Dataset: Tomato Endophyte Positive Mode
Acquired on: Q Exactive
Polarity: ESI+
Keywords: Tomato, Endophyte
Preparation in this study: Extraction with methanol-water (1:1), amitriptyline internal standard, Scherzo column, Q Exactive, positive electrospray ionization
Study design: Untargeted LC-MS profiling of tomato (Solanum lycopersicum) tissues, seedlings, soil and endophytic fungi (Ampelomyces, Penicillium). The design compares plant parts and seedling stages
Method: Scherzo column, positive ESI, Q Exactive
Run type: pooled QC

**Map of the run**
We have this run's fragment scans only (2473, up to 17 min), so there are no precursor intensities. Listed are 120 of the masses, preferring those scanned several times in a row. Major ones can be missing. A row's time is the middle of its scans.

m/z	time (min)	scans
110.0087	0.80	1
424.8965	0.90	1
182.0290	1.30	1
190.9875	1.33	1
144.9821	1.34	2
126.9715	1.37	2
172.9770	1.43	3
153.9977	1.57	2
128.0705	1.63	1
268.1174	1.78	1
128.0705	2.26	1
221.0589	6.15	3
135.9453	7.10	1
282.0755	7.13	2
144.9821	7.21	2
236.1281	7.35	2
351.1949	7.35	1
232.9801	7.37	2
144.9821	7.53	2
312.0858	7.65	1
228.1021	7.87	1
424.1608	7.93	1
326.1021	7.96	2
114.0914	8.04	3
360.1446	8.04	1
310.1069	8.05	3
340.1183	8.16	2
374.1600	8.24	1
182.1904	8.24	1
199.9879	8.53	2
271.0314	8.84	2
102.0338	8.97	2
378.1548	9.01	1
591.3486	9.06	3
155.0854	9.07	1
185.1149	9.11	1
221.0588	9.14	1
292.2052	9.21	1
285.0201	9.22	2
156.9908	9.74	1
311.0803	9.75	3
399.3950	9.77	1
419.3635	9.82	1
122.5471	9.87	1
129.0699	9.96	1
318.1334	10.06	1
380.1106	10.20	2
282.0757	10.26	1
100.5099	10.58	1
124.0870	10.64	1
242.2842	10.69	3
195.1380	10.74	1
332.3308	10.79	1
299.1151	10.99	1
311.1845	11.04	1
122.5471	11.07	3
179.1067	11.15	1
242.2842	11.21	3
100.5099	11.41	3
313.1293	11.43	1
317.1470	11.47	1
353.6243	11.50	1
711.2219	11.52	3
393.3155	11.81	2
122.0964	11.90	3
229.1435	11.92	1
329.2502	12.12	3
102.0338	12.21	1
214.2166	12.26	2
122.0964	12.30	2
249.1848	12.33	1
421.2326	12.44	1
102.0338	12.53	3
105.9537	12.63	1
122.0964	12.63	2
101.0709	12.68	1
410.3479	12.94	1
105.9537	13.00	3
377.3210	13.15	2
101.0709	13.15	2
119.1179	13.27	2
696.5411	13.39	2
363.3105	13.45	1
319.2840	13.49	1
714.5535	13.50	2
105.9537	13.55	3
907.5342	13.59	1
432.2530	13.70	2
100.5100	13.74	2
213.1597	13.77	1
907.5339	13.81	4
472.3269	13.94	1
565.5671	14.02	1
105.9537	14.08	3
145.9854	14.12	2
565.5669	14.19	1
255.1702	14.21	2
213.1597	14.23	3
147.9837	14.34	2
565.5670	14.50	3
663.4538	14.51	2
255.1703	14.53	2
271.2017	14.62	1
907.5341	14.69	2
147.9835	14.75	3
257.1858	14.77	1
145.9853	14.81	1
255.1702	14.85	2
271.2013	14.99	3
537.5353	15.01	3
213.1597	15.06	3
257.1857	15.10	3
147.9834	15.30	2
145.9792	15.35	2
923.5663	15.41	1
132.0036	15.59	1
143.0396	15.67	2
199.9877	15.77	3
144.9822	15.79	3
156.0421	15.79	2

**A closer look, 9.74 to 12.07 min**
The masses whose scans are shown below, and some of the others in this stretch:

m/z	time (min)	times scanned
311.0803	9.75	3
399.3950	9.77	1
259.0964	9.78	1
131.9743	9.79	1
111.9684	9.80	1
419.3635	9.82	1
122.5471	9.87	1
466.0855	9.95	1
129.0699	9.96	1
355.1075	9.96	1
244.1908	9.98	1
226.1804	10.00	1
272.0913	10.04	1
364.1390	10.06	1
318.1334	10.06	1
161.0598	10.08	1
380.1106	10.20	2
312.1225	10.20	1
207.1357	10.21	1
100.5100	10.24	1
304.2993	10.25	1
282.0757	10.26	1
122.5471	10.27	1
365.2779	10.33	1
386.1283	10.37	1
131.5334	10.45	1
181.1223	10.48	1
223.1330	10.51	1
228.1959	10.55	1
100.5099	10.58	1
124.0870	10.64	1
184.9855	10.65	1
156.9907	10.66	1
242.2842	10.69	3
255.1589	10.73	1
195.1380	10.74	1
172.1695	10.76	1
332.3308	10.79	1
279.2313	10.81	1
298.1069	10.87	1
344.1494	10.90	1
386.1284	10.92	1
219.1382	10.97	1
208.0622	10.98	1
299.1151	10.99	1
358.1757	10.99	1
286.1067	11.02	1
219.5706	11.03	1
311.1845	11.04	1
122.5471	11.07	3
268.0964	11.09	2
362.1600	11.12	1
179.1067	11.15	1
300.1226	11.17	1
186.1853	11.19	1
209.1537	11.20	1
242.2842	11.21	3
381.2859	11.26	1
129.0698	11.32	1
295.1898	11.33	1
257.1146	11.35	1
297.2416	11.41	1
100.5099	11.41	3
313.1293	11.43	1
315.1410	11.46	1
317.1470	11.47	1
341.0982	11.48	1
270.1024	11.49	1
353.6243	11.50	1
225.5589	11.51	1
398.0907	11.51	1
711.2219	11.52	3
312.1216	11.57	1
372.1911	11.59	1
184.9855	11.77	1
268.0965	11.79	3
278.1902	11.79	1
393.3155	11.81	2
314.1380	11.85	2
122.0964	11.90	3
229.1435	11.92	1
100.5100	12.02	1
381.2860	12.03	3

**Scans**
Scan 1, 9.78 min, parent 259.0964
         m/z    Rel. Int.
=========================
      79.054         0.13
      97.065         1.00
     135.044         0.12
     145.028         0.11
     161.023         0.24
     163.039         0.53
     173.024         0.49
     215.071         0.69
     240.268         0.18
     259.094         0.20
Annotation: Ion formula C15H15O4+; adduct and structure open.
Assigned peaks: 259.094 C15H15O4+ precursor; 215.071 C13H11O3+ (loss of C2H4O); 163.039 C9H7O3+ (loss of C6H8O); 161.023 C9H5O3+ (loss of C6H10O); 145.028 C9H5O2+ (loss of C6H10O2); 135.044 C8H7O2+ (loss of C7H8O2); 97.065 C6H9O+ (loss of C9H6O3); 79.054 C6H7+ (loss of C9H8O4)

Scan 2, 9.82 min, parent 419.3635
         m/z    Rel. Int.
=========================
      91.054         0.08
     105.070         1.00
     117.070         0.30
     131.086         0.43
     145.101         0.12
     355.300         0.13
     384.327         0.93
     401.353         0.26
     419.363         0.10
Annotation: C26H47N2O2+; most likely C26H46N2O2 as [M+H]+. No structure assigned.
Assigned peaks: 419.363 C26H47N2O2+ precursor; 401.353 C26H45N2O+ (loss of H2O); 384.327 C26H42NO+ (loss of H2O + NH3); 355.300 C25H39O+; 145.101 C11H13+; 131.086 C10H11+; 117.070 C9H9+; 105.070 C8H9+; 91.054 C7H7+

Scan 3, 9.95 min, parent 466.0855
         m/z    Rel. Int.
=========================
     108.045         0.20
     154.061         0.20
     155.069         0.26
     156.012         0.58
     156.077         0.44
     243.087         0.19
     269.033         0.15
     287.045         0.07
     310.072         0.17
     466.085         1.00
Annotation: Tentatively COc1cc(NS(=O)(=O)c2ccc(NS(=O)(=O)c3ccc(N)cc3)cc2)nc(OC)n1 (C18H19N5O6S2, [M+H]+). Likely class: Benzene and substituted derivatives.
Assigned peaks: 466.085 C18H20N5O6S2+ precursor; 156.077 C6H10N3O2+; 156.012 C6H6NO2S+; 155.069 C6H9N3O2+•; 154.061 C6H8N3O2+; 108.045 C6H6NO+
Candidates for C18H19N5O6S2 [M+H]+, with the chance of each: COc1cc(NS(=O)(=O)c2ccc(NS(=O)(=O)c3ccc(N)cc3)cc2)nc(OC)n1 61%; COc1ncnc(NS(=O)(=O)c2ccc(NS(=O)(=O)c3ccc(N)cc3)cc2)c1OC 8%; none of these 31%

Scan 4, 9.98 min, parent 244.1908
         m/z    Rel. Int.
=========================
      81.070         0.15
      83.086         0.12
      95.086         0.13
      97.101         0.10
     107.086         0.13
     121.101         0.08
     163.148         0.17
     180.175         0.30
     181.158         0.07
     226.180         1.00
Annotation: C13H26NO3+; most likely C13H25NO3 as [M+H]+. No structure assigned. Likely class: Fatty Acyls.
Assigned peaks: 226.180 C13H24NO2+ (loss of H2O); 181.158 C12H21O+ (loss of CH5NO2); 180.175 C12H22N+ (loss of CH2O2 + H2O); 163.148 C12H19+; 121.101 C9H13+; 107.086 C8H11+; 97.101 C7H13+ (loss of C6H13NO3); 95.086 C7H11+ (loss of C6H15NO3); 83.086 C6H11+ (loss of C7H15NO3); 81.070 C6H9+ (loss of C7H17NO3)
Candidates for C13H25NO3 [M+H]+, with the chance of each: 13-amino-13-oxotridecanoic acid, NC(=O)CCCCCCCCCCCC(=O)O (in silico) 21%; none of these 79%

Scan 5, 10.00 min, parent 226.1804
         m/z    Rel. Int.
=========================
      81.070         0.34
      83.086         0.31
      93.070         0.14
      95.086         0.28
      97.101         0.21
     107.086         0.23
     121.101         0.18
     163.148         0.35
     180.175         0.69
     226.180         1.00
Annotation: Appears at about the same time as scan 4, and the two masses fit one molecule, C13H25NO3, as [M+H]+ there and [M+H-H2O]+ here. The ion is then C13H24NO2+.
Assigned peaks: 226.180 C13H24NO2+ precursor; 180.175 C12H22N+ (loss of CH2O2); 163.148 C12H19+ (loss of CH5NO2); 121.101 C9H13+ (loss of C4H11NO2); 107.086 C8H11+ (loss of C5H13NO2); 97.101 C7H13+ (loss of C6H11NO2); 95.086 C7H11+ (loss of C6H13NO2); 93.070 C7H9+ (loss of C6H15NO2); 83.086 C6H11+ (loss of C7H13NO2); 81.070 C6H9+ (loss of C7H15NO2)

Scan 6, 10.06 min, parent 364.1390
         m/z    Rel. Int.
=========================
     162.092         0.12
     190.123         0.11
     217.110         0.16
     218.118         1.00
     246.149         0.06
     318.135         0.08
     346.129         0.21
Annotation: C18H22NO7+; most likely C18H21NO7 as [M+H]+. No structure assigned.
Assigned peaks: 346.129 C18H20NO6+ (loss of H2O); 246.149 C15H20NO2+ (loss of C3H2O5); 218.118 C13H16NO2+ (loss of C5H6O5); 217.110 C13H15NO2+•; 190.123 C12H16NO+ (loss of C6H6O6); 162.092 C10H12NO+

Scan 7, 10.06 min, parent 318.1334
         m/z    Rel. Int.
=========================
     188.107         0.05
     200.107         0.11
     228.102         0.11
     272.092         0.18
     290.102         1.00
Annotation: C17H20NO5+; most likely C17H19NO5 as [M+H]+. No structure assigned.
Assigned peaks: 290.102 C15H16NO5+ (loss of C2H4); 272.092 C15H14NO4+ (loss of C2H6O); 228.102 C14H14NO2+ (loss of C3H6O3); 200.107 C13H14NO+ (loss of C4H6O4); 188.107 C12H14NO+ (loss of C5H6O4)

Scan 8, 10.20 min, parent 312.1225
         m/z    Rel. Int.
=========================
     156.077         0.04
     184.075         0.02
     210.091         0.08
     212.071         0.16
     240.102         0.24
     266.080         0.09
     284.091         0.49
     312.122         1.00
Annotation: Ion formula C18H18NO4+; adduct and structure open.
Assigned peaks: 312.122 C18H18NO4+ precursor; 284.091 C16H14NO4+ (loss of C2H4); 266.080 C16H12NO3+ (loss of C2H6O); 240.102 C15H14NO2+ (loss of C3H4O2); 212.071 C13H10NO2+ (loss of C5H8O2); 210.091 C14H12NO+ (loss of C4H6O3); 184.075 C12H10NO+ (loss of C6H8O3)

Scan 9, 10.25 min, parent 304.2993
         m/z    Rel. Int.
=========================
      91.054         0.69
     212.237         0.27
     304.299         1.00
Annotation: Ion formula C21H38N+; adduct and structure open.
Assigned peaks: 304.299 C21H38N+ precursor; 212.237 C14H30N+ (loss of C7H8); 91.054 C7H7+

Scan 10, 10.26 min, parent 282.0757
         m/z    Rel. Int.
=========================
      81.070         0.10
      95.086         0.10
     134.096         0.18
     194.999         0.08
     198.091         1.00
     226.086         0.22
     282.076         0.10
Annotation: The ion is best explained as C16H12NO4+.
Assigned peaks: 282.076 C16H12NO4+ precursor; 226.086 C14H12NO2+ (loss of C2O2); 198.091 C13H12NO+ (loss of C3O3)

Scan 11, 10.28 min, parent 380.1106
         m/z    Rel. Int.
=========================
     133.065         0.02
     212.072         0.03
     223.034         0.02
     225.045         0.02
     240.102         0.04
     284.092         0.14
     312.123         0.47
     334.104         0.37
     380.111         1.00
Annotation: Best ion formula, uncertain: C19H19NNaO6+. Another ion of the same compound would help confirm this.
Assigned peaks: 380.111 C19H19NNaO6+ precursor; 334.104 C18H17NNaO4+ (loss of CH2O2); 312.123 C18H18NO4+ (loss of CHNaO2); 284.092 C16H14NO4+ (loss of C3H5NaO2); 240.102 C15H14NO2+ (loss of C4H5NaO4); 133.065 C9H9O+

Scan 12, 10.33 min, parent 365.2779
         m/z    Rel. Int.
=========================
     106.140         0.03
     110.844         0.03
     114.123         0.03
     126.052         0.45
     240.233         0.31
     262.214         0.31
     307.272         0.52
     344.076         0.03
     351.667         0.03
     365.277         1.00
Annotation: Lauramidopropyl betaine, CCCCCCCCCCCC(=O)NCCC[N+](C)(C)CC(=O)[O-] or a close isomer (C19H38N2O3, [M+Na]+). Likely class: Carboxylic acids and derivatives.
Assigned peaks: 365.277 C19H38N2NaO3+ precursor; 307.272 C17H36N2NaO+ (loss of C2H2O2); 262.214 C15H29NNaO+ (loss of C4H9NO2); 240.233 C15H30NO+ (loss of C4H8NNaO2); 126.052 C4H9NNaO2+

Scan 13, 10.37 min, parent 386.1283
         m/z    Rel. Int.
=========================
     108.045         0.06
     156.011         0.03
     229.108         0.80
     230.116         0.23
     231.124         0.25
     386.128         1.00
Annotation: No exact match. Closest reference: Sulfapyrazole, Cc1cc(NS(=O)(=O)c2ccc(N)cc2)n(-c2ccccc2)n1 ([M+H]+ 329.1067), shifted by +57.0215 (+C2H3NO). That gives C18H19N5O3S ([M+H]+). The scaffold is a hypothesis.
Assigned peaks: 386.128 C18H20N5O3S+ precursor; 231.124 C12H15N4O+ (loss of C6H5NO2S); 230.116 C12H14N4O+•; 229.108 C12H13N4O+ (loss of C6H7NO2S); 156.011 C6H6NO2S+; 108.045 C6H6NO+

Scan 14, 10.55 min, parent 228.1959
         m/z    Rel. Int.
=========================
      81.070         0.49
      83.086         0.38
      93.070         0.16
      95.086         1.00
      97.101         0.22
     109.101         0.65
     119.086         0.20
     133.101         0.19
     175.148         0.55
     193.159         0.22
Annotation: Ion formula C13H26NO2+; adduct and structure open. Likely class: Fatty Acyls.
Assigned peaks: 193.159 C13H21O+ (loss of H2O + NH3); 175.148 C13H19+ (loss of 2 H2O + NH3); 133.101 C10H13+; 119.086 C9H11+; 109.101 C8H13+ (loss of C5H13NO2); 97.101 C7H13+ (loss of C6H13NO2); 95.086 C7H11+ (loss of C6H15NO2); 93.070 C7H9+; 83.086 C6H11+ (loss of C7H15NO2); 81.070 C6H9+ (loss of C7H17NO2)

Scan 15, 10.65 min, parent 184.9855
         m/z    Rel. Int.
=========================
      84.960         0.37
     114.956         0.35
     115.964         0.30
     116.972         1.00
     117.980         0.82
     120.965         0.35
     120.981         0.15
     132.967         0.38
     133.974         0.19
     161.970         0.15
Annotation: Likely inorganic or metal-containing ion.

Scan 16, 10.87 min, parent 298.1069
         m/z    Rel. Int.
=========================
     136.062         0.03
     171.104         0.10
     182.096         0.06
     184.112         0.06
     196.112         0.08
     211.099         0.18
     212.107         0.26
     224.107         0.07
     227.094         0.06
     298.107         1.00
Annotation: Ion formula C17H16NO4+; adduct and structure open.
Assigned peaks: 298.107 C17H16NO4+ precursor; 227.094 C14H13NO2+•; 224.107 C15H14NO+ (loss of C2H2O3); 212.107 C14H14NO+ (loss of C3H2O3); 211.099 C14H13NO+•; 196.112 C14H14N+ (loss of C3H2O4); 184.112 C13H14N+ (loss of C4H2O4); 182.096 C13H12N+ (loss of C4H4O4); 171.104 C12H13N+•

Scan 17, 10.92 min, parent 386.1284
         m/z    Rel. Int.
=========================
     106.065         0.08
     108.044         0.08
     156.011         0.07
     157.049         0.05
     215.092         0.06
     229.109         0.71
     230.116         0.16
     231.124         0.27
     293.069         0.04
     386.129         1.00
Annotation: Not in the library, but it fragments like Sulfapyrazole (Cc1cc(NS(=O)(=O)c2ccc(N)cc2)n(-c2ccccc2)n1) offset by +57.0215 = +C2H3NO. Formula C18H19N5O3S, [M+H]+. Treat the relationship as a lead only.
Assigned peaks: 386.129 C18H20N5O3S+ precursor; 231.124 C12H15N4O+ (loss of C6H5NO2S); 230.116 C12H14N4O+•; 229.109 C12H13N4O+ (loss of C6H7NO2S); 215.092 C11H11N4O+ (loss of C7H9NO2S); 156.011 C6H6NO2S+; 108.044 C6H6NO+; 106.065 C7H8N+

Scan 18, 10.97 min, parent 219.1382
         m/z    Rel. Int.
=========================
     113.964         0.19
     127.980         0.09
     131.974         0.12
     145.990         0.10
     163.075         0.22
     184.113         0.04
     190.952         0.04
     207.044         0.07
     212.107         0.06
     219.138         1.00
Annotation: Best ion formula, uncertain: C14H19O2+.

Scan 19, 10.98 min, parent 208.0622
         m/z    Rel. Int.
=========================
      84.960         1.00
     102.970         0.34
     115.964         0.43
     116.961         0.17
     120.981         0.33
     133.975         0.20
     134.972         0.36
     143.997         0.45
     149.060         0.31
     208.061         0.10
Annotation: Probably not a sample metabolite as such: calcium adduct ion, CaC4H14N3O4+.

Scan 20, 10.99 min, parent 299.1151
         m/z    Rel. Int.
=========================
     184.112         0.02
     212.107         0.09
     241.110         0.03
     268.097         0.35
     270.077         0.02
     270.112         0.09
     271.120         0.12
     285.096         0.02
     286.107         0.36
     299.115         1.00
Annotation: Neutral losses: CO to 271.120. Formula candidates: C13H20N2O4P+ 0.55; C14H20ClN2O3+ 0.12. The first would be C13H19N2O4P as [M+H]+. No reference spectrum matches.

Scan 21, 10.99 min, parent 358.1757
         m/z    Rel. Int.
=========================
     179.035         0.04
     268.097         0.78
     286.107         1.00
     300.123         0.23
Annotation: Formula C19H23N3O4 ([M+H]+), rings plus double bonds: 10. No structure assigned.
Assigned peaks: 300.123 C17H18NO4+ (loss of C2H6N2); 286.107 C16H16NO4+ (loss of C3H8N2); 268.097 C16H14NO3+ (loss of C3H10N2O); 179.035 C9H7O4+ (loss of C10H17N3)

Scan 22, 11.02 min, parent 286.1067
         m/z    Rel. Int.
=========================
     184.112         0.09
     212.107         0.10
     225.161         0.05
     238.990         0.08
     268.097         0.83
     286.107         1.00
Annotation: [M+H]+ of C16H15NO4, probably Coumarin 343, O=C(O)c1cc2cc3c4c(c2oc1=O)CCCN4CCC3. Likely class: Coumarins and derivatives.
Assigned peaks: 286.107 C16H16NO4+ precursor; 268.097 C16H14NO3+ (loss of H2O); 212.107 C14H14NO+ (loss of C2H2O3); 184.112 C13H14N+ (loss of C3H2O4)
Candidates for C16H15NO4 [M+H]+, with the chance of each: Coumarin 343, O=C(O)c1cc2cc3c4c(c2oc1=O)CCCN4CCC3 81%; none of these 19%

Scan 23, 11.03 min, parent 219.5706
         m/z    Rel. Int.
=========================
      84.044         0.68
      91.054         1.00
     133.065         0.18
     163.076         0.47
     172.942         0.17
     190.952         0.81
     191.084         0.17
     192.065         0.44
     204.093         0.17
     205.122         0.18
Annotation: No formula scored well. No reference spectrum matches.

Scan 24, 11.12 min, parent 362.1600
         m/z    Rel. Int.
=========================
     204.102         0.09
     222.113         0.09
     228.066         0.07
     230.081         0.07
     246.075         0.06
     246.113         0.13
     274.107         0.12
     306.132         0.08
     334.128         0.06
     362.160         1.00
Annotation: C19H24NO6+; most likely C19H23NO6 as [M+H]+. No structure assigned.
Assigned peaks: 362.160 C19H24NO6+ precursor; 334.128 C17H20NO6+ (loss of C2H4); 274.107 C15H16NO4+ (loss of C4H8O2); 246.113 C14H16NO3+ (loss of C5H8O3); 246.075 C13H12NO4+ (loss of C6H12O2); 230.081 C13H12NO3+ (loss of C6H12O3); 228.066 C13H10NO3+ (loss of C6H14O3); 222.113 C12H16NO3+ (loss of C7H8O3); 204.102 C12H14NO2+ (loss of C7H10O4)

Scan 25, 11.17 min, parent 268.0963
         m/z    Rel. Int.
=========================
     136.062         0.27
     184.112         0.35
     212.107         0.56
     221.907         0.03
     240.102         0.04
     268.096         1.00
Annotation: Ion formula C16H14NO3+; adduct and structure open. Likely class: Coumarins and derivatives.
Assigned peaks: 268.096 C16H14NO3+ precursor; 240.102 C15H14NO2+ (loss of CO); 212.107 C14H14NO+ (loss of C2O2); 184.112 C13H14N+ (loss of C3O3)

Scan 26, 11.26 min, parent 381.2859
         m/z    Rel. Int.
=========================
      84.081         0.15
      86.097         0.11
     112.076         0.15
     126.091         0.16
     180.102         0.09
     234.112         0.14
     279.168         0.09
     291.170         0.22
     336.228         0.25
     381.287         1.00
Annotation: Neutral losses: C2H7N to 336.228. Formula candidates: C20H37N4O3+ 0.09. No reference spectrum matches.

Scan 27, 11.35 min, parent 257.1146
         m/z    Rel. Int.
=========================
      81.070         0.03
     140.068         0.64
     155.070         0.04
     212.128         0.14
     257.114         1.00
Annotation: Ion formula C14H18NaO3+; adduct and structure open. Another ion of the same compound would help confirm this.

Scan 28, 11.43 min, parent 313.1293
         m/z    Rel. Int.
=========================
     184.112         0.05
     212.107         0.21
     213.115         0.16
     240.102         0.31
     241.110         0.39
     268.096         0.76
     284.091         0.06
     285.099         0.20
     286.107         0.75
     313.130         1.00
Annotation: Formula only (level 4): C16H16N4O3, [M+H]+.
Assigned peaks: 313.130 C16H17N4O3+ precursor; 286.107 C14H14N4O3+•; 285.099 C14H13N4O3+ (loss of C2H4); 241.110 C15H15NO2+•; 240.102 C15H14NO2+ (loss of CH3N3O); 213.115 C14H15NO+•; 212.107 C14H14NO+ (loss of C2H3N3O2); 184.112 C13H14N+ (loss of C3H3N3O3)

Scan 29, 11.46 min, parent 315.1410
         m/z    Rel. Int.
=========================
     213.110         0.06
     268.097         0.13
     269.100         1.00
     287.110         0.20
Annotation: Neutral losses: C2H4 to 287.110, C2H6O to 269.100. Formula candidates: C13H24NaO7+ 0.48; C19H23O2S+ 0.11. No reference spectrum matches.

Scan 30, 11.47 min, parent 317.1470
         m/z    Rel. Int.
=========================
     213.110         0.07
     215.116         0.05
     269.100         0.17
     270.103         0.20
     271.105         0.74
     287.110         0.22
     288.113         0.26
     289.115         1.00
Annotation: Neutral losses: C2H4 to 289.115, C2H6O to 271.105. No formula scored well. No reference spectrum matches.

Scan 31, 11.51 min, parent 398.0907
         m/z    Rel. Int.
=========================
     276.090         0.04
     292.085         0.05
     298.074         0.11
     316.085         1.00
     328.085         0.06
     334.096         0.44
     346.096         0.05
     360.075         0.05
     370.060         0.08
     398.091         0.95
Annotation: The ion is best explained as C17H20NO8S+.
Assigned peaks: 398.091 C17H20NO8S+ precursor; 370.060 C15H16NO8S+ (loss of C2H4); 360.075 C14H18NO8S+ (loss of C3H2); 328.085 C14H18NO6S+ (loss of C3H2O2); 316.085 C13H18NO6S+ (loss of C4H2O2); 298.074 C13H16NO5S+ (loss of C4H4O3)

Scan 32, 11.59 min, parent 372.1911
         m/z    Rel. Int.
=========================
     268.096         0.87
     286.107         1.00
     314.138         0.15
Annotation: Formula candidates: C20H26N3O4+ 0.80. The first would be C20H25N3O4 as [M+H]+. If C20H26N3O4+: assigned ions: 314.138 C18H20NO4+, 286.107 C16H16NO4+, 268.096 C16H14NO3+. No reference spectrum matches.

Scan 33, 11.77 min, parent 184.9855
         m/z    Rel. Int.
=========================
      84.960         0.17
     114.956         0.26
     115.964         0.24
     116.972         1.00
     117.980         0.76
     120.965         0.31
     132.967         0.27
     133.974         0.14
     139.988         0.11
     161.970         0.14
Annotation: Likely inorganic or metal-containing ion.

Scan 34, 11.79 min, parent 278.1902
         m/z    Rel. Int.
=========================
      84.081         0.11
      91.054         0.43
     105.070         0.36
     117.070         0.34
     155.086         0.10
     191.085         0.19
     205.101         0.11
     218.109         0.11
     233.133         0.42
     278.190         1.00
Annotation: Ion formula C20H24N+; adduct and structure open. Likely class: Dibenzocycloheptenes.
Assigned peaks: 278.190 C20H24N+ precursor; 233.133 C18H17+ (loss of C2H7N); 218.109 C17H14+•; 205.101 C16H13+ (loss of C4H11N); 191.085 C15H11+ (loss of C5H13N); 155.086 C12H11+ (loss of C8H13N); 117.070 C9H9+ (loss of C11H15N); 105.070 C8H9+ (loss of C12H15N); 91.054 C7H7+ (loss of C13H17N); 84.081 C5H10N+ (loss of C15H14)

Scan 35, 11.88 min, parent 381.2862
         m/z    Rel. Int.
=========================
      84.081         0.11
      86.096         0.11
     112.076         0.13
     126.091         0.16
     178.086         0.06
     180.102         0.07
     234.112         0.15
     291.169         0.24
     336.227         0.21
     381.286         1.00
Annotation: Best ion formula, uncertain: C20H37N4O3+. This scan alone may not settle the call.
Assigned peaks: 381.286 C20H37N4O3+ precursor; 336.227 C18H30N3O3+ (loss of C2H7N); 180.102 C10H14NO2+; 178.086 C10H12NO2+; 126.091 C7H12NO+; 112.076 C6H10NO+; 86.096 C5H12N+; 84.081 C5H10N+

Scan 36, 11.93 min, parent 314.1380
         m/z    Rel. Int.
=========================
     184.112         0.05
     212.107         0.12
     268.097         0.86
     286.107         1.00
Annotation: [M+H]+ of C18H19NO4, probably Coumarin 314, CCOC(=O)c1cc2cc3c4c(c2oc1=O)CCCN4CCC3. Likely class: Coumarins and derivatives.
Assigned peaks: 286.107 C16H16NO4+ (loss of C2H4); 268.097 C16H14NO3+ (loss of C2H6O); 212.107 C14H14NO+ (loss of C4H6O3); 184.112 C13H14N+ (loss of C5H6O4)
Candidates for C18H19NO4 [M+H]+, with the chance of each: Coumarin 314, CCOC(=O)c1cc2cc3c4c(c2oc1=O)CCCN4CCC3 89%; none of these 11%

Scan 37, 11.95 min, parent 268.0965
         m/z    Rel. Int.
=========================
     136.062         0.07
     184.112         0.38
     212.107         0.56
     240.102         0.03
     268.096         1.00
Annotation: Ion formula C16H14NO3+; adduct and structure open. Likely class: Coumarins and derivatives. May be an in-source fragment.
Assigned peaks: 268.096 C16H14NO3+ precursor; 240.102 C15H14NO2+ (loss of CO); 212.107 C14H14NO+ (loss of C2O2); 184.112 C13H14N+ (loss of C3O3)

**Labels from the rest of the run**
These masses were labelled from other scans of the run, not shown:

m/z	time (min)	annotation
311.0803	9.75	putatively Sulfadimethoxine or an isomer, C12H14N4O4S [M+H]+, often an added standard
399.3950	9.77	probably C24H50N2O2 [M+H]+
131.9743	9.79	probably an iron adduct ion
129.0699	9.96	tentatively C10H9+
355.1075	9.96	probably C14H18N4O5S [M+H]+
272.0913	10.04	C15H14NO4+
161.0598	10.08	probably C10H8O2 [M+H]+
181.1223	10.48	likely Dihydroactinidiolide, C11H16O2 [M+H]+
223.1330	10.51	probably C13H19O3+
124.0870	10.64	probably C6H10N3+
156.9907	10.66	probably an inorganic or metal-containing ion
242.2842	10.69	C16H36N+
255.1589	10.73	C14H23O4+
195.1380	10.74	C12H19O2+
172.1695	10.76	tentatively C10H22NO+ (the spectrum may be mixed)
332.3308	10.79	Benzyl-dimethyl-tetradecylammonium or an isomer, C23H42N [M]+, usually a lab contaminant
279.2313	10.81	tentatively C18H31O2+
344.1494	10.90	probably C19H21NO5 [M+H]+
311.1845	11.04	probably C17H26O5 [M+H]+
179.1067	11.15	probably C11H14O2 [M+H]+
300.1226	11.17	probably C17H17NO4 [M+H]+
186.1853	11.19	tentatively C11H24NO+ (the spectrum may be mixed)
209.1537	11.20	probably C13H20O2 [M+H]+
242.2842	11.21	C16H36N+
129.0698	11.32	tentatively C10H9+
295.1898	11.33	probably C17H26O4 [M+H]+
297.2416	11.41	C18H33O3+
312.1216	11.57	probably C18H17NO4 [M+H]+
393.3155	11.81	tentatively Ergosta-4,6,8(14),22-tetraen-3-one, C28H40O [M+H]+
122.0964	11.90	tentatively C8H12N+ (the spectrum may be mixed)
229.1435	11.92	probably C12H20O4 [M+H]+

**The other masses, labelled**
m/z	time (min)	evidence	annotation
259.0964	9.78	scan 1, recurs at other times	C15H15O4+ (perhaps background, or a peak's tail)
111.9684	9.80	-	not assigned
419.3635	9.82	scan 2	probably C26H46N2O2 [M+H]+
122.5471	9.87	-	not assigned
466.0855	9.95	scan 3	tentatively COc1cc(NS(=O)(=O)c2ccc(NS(=O)(=O)c3ccc(N)cc3)cc2)nc(OC)n1, C18H19N5O6S2 [M+H]+, often an added standard
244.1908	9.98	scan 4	probably C13H25NO3 [M+H]+
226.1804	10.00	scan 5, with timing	probably [M+H-H2O]+ of the molecule that gives 244.1908 (C13H25NO3)
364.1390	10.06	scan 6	probably C18H21NO7 [M+H]+
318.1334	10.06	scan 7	probably C17H19NO5 [M+H]+
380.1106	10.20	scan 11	tentatively C19H19NNaO6+
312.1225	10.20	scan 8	C18H18NO4+
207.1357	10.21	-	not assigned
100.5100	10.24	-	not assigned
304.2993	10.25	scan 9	C21H38N+
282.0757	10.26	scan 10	C16H12NO4+
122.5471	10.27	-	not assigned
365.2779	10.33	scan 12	Lauramidopropyl betaine or an isomer, C19H38N2O3 [M+Na]+, usually a lab contaminant
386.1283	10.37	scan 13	probably C18H19N5O3S [M+H]+
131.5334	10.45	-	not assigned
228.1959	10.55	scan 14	C13H26NO2+
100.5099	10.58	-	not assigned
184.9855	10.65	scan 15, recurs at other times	probably an inorganic or metal-containing ion (perhaps background, or a peak's tail)
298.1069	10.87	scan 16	C17H16NO4+
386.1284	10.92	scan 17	probably C18H19N5O3S [M+H]+
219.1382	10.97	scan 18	tentatively C14H19O2+
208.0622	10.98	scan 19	probably a calcium adduct ion
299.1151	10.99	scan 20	not assigned
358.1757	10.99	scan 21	probably C19H23N3O4 [M+H]+
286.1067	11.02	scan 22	likely Coumarin 343, C16H15NO4 [M+H]+, usually a lab contaminant
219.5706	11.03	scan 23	not assigned
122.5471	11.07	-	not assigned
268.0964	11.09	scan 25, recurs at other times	C16H14NO3+ (perhaps background, or a peak's tail)
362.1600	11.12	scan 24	probably C19H23NO6 [M+H]+
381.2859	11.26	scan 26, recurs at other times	not assigned (perhaps background, or a peak's tail)
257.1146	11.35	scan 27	probably C14H18NaO3+
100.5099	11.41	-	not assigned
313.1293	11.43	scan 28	probably C16H16N4O3 [M+H]+
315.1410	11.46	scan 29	not assigned
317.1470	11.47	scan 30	not assigned
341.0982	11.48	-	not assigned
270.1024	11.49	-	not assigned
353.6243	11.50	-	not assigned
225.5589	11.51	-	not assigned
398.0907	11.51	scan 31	C17H20NO8S+
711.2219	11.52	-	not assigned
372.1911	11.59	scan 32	not assigned
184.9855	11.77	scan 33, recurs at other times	probably an inorganic or metal-containing ion (perhaps background, or a peak's tail)
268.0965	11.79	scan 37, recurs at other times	C16H14NO3+ (perhaps background, or a peak's tail)
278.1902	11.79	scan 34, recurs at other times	C20H24N+ (perhaps background, or a peak's tail)
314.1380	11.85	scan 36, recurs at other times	likely Coumarin 314, C18H19NO4 [M+H]+, usually a lab contaminant (perhaps background, or a peak's tail)
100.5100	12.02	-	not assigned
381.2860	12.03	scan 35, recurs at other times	tentatively C20H37N4O3+ (perhaps background, or a peak's tail)

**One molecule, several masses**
- At 9.98 min, 2 masses probably come from one molecule, C13H25NO3: 244.1908 [M+H]+ and 226.1804 [M+H-H2O]+.